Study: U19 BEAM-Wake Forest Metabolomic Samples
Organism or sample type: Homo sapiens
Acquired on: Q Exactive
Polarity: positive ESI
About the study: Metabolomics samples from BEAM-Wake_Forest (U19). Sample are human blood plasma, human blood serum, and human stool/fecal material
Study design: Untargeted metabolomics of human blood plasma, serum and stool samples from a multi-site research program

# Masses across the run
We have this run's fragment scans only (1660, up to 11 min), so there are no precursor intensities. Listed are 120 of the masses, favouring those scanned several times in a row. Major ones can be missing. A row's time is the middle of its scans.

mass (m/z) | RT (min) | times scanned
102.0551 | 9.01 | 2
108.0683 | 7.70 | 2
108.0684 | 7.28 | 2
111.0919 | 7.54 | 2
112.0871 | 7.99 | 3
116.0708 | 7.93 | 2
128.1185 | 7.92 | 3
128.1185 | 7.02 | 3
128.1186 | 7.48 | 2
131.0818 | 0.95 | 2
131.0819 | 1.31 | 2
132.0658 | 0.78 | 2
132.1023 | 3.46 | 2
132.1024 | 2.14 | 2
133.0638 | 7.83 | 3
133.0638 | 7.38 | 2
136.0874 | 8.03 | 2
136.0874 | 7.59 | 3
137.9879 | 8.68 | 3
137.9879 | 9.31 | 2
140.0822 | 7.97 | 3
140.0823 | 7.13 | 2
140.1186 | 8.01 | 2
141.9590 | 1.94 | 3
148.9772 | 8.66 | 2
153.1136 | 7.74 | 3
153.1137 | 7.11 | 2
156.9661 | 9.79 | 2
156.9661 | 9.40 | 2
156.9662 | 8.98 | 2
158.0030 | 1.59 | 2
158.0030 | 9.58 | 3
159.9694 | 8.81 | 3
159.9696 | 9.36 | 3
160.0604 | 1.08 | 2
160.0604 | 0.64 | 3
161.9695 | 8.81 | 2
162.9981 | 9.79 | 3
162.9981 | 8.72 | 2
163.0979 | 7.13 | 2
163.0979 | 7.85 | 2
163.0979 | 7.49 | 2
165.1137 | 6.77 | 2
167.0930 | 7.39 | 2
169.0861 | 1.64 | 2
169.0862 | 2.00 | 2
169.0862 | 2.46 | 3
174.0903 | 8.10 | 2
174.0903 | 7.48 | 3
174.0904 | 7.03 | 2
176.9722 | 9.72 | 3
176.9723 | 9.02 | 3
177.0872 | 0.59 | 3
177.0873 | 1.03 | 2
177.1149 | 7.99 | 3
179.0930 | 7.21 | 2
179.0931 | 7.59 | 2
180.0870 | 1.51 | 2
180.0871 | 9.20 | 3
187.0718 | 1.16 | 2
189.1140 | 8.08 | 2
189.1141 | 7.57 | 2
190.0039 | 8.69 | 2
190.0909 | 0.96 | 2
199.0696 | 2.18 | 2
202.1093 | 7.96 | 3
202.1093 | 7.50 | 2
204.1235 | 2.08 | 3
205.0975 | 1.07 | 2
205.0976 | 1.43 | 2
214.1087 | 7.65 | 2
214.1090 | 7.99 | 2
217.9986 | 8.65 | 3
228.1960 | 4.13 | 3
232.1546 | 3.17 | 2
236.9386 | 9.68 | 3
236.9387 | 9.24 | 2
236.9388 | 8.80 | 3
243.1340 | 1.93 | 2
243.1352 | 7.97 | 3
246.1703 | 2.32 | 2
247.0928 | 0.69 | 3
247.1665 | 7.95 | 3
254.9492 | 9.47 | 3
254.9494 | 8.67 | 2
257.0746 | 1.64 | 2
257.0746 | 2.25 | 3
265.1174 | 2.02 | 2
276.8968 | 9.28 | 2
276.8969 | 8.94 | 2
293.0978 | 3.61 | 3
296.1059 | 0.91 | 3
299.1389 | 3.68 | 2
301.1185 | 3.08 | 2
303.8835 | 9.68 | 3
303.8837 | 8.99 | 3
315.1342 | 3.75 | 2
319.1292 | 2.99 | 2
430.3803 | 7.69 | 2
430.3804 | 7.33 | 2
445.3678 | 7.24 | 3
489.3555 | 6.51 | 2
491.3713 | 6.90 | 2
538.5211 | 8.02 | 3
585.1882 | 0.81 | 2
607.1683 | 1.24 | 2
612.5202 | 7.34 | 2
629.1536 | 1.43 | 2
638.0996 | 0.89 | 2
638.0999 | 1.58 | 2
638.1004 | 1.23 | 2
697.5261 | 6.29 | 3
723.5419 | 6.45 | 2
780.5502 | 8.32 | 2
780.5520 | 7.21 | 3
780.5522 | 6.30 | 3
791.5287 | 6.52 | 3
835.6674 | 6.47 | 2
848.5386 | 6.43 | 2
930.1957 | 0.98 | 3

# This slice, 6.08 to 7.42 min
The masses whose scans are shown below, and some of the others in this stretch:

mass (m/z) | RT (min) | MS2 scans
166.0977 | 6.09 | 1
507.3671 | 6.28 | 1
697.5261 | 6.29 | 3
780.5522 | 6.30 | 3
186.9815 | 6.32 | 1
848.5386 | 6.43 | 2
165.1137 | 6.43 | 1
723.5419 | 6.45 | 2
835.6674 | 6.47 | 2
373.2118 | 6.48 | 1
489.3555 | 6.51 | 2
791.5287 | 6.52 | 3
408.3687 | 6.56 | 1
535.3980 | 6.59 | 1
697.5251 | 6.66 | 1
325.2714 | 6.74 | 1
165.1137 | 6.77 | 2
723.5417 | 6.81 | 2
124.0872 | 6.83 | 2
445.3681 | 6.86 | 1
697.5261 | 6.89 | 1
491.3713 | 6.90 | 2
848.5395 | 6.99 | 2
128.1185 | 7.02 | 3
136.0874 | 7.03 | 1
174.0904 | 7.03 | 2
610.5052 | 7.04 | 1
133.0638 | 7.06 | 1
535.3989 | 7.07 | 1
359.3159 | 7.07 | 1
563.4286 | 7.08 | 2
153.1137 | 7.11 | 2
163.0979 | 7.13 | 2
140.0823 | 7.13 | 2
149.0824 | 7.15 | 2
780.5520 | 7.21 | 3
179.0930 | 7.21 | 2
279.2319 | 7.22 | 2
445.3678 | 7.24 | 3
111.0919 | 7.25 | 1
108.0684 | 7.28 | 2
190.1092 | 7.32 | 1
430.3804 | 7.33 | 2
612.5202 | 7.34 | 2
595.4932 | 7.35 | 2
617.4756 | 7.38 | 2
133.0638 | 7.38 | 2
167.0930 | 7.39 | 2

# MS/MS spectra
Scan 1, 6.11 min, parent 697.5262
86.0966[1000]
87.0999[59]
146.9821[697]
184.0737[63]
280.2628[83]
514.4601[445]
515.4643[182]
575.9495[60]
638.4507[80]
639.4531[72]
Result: [M+Na]+ of SM 32:1;O2, C37H75N2O6P.

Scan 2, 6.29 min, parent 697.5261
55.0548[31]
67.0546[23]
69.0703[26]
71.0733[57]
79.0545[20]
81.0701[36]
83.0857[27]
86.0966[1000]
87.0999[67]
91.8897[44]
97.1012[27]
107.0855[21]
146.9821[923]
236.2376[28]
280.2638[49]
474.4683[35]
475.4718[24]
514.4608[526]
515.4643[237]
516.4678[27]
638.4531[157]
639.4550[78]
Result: Ion formula C37H75N2NaO6P+; adduct and structure open.

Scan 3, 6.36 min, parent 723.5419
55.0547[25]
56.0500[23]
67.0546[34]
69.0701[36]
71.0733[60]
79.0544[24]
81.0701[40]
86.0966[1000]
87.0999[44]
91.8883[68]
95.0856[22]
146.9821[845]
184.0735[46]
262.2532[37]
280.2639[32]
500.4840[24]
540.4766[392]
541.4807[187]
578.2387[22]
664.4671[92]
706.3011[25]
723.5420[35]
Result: Likely formula C39H77N2O6P ([M+Na]+, ion C39H77N2NaO6P+).

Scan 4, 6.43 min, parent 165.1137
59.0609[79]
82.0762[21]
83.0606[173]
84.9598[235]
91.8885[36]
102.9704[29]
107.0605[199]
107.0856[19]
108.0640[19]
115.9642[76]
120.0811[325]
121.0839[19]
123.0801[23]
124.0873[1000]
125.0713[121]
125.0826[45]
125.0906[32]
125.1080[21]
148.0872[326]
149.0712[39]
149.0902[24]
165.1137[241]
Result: Ion formula C8H13N4+; adduct and structure open.

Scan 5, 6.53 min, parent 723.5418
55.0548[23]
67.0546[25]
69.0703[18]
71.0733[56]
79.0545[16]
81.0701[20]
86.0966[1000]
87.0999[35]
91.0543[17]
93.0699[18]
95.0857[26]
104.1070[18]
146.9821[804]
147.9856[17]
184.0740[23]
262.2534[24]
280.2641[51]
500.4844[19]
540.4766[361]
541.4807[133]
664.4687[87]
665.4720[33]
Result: Likely formula C39H77N2O6P ([M+Na]+, ion C39H77N2NaO6P+).

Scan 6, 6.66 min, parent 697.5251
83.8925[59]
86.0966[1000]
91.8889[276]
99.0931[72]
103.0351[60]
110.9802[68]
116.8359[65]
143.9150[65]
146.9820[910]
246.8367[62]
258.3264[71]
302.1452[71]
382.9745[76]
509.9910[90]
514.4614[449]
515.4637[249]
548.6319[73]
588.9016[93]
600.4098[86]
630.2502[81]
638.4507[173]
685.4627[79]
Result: [M+Na]+ of SM 32:1;O2, C37H75N2O6P.

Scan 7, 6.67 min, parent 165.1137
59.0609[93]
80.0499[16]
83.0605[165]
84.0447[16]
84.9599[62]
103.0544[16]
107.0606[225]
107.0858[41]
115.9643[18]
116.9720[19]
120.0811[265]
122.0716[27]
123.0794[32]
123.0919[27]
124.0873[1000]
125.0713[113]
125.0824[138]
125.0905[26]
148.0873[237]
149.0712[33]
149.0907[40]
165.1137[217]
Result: Ion formula C8H13N4+; adduct and structure open.

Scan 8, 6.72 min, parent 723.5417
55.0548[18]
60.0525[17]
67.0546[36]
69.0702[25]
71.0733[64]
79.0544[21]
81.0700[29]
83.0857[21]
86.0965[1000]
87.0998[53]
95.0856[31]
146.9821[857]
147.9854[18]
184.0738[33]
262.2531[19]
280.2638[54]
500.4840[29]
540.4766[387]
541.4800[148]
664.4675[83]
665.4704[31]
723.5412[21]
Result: Likely formula C39H77N2O6P ([M+Na]+, ion C39H77N2NaO6P+).

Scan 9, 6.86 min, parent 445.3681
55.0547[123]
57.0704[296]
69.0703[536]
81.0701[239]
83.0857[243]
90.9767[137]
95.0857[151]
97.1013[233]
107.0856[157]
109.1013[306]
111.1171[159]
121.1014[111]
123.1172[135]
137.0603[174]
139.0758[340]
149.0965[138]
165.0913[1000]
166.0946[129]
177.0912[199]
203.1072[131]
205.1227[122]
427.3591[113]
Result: Ion formula C29H49O3+; adduct and structure open.

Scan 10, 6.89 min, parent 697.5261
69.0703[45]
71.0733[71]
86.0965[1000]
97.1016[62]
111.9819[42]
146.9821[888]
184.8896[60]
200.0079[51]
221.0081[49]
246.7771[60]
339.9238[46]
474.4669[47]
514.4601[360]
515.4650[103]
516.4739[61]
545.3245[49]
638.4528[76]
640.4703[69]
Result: [M+Na]+ of SM 32:1;O2, C37H75N2O6P.

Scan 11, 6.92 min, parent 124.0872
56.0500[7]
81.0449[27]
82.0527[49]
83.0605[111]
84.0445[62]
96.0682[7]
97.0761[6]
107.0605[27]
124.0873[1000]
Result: Ion formula C6H10N3+; adduct and structure open.

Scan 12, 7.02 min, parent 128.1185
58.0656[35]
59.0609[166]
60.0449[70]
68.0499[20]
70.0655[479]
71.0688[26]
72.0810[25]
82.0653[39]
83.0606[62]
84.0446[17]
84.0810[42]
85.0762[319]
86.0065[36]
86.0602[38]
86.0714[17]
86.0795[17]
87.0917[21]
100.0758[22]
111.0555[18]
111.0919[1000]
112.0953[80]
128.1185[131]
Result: Ion formula C6H14N3+; adduct and structure open.
Chance of each structure for C6H13N3 [M+H]+:
  2-(2-methyl-4,5-dihydroimidazol-1-yl)ethanamine, CC1=NCCN1CCN 0.10
  not listed 0.90

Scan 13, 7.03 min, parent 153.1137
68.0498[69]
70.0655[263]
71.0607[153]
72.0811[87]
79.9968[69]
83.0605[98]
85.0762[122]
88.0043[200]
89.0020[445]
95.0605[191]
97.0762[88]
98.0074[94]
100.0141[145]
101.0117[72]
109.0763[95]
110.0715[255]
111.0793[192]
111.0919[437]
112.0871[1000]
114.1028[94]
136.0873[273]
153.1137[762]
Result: Ion formula C7H13N4+; adduct and structure open.

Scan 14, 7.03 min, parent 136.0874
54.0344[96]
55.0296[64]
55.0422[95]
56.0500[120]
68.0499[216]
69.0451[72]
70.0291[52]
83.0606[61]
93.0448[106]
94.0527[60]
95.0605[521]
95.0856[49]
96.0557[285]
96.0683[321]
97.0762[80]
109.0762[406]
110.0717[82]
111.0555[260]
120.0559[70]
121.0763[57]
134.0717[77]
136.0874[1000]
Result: Ion formula C7H10N3+; adduct and structure open.

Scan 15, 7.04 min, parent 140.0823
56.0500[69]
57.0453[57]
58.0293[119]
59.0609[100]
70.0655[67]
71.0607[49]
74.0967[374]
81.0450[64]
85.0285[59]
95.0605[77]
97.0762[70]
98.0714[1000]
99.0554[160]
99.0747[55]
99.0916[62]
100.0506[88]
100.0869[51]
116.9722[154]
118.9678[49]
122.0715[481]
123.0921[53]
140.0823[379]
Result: Likely formula C6H9N3O ([M+H]+, ion C6H10N3O+).

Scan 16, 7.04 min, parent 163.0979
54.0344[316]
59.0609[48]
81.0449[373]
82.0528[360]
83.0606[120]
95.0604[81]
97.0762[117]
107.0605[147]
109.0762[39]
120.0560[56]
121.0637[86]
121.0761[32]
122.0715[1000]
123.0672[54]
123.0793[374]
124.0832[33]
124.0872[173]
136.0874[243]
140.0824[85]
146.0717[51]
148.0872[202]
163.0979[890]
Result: Ion formula C8H11N4+; adduct and structure open.

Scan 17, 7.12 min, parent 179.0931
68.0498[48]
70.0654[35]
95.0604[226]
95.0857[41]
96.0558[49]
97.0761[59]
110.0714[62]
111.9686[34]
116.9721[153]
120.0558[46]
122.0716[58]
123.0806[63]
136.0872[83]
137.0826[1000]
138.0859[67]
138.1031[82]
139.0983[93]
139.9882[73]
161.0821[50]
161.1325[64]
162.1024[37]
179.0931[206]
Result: Mass differences fit C2H2O to 137.0826. Likely formula C8H10N4O ([M+H]+, ion C8H11N4O+).

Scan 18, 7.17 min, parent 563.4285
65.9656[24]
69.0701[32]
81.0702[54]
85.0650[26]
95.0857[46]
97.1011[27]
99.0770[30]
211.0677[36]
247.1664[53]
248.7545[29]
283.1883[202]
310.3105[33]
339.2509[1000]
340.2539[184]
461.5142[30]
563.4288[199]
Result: Ion formula probably C32H60NaO6+.

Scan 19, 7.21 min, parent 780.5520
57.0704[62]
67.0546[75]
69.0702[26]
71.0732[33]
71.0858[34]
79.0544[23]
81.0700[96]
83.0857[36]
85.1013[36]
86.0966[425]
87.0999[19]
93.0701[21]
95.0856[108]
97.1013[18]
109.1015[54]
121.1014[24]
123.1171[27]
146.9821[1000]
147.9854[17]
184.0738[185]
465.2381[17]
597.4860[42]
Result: Likely formula C42H80NO8P ([M+Na]+, ion C42H80NNaO8P+).

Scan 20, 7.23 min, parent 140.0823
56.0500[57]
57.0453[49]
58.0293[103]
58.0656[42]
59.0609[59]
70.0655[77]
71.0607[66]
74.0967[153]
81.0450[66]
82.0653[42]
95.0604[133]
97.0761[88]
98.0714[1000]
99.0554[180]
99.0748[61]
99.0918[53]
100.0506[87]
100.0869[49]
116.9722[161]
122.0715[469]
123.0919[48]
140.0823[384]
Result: Mass differences fit H2O to 122.0715, C2H2O to 98.0714, CH3NO to 95.0604. Likely formula C6H9N3O ([M+H]+, ion C6H10N3O+).

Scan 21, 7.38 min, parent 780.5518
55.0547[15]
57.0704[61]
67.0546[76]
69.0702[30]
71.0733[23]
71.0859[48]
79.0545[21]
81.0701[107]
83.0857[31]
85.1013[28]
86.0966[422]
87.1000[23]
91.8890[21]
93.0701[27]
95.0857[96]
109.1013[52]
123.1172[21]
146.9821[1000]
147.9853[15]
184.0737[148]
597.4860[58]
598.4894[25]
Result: Likely formula C42H80NO8P ([M+Na]+, ion C42H80NNaO8P+).

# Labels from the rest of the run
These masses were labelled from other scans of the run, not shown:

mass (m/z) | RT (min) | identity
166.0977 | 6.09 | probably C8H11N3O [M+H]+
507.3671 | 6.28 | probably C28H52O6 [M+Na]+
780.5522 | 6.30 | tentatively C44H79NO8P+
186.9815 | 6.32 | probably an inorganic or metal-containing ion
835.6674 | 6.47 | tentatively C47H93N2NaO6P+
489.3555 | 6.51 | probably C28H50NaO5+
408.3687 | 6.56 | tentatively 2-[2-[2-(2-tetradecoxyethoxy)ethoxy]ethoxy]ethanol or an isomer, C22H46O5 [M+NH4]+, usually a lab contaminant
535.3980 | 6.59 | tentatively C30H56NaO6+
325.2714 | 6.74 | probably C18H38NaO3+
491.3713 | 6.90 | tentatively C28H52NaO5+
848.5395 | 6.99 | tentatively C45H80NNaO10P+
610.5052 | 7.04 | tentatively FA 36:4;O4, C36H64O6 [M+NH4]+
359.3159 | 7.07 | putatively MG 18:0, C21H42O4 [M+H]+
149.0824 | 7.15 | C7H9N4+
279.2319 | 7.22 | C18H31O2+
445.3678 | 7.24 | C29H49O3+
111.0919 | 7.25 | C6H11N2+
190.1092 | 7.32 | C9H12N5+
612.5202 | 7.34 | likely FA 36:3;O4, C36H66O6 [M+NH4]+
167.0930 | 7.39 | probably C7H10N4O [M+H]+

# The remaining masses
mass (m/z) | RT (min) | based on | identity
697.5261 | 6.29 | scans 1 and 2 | SM 32:1;O2, C37H75N2O6P [M+Na]+
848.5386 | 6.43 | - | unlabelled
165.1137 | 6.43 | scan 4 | C8H13N4+
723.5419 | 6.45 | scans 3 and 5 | probably C39H77N2O6P [M+Na]+
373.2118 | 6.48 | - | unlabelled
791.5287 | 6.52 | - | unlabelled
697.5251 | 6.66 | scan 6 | SM 32:1;O2, C37H75N2O6P [M+Na]+
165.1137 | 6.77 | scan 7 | C8H13N4+
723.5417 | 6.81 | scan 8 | probably C39H77N2O6P [M+Na]+
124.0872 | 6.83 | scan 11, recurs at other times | C6H10N3+ (perhaps background, or a peak's tail)
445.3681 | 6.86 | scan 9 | C29H49O3+
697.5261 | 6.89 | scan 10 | SM 32:1;O2, C37H75N2O6P [M+Na]+
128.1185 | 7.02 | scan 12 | C6H14N3+
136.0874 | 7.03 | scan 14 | C7H10N3+
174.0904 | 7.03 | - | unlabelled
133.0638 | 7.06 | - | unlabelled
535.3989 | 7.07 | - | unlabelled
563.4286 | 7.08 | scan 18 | tentatively C32H60NaO6+
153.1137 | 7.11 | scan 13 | C7H13N4+
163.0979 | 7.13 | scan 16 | C8H11N4+
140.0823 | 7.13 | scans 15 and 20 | probably C6H9N3O [M+H]+
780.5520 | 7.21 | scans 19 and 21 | probably C42H80NO8P [M+Na]+
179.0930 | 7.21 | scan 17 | probably C8H10N4O [M+H]+
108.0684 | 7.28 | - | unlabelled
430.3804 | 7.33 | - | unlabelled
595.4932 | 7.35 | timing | probably [M+H]+ of the molecule that gives 612.5202 (likely FA 36:3;O4)
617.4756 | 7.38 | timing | probably [M+Na]+ of the molecule that gives 612.5202 (likely FA 36:3;O4)
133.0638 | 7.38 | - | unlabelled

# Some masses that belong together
- At 7.34 min, 3 masses probably come from one molecule, likely FA 36:3;O4 (C36H66O6): 612.5202 [M+NH4]+, 595.4932 [M+H]+ and 617.4756 [M+Na]+.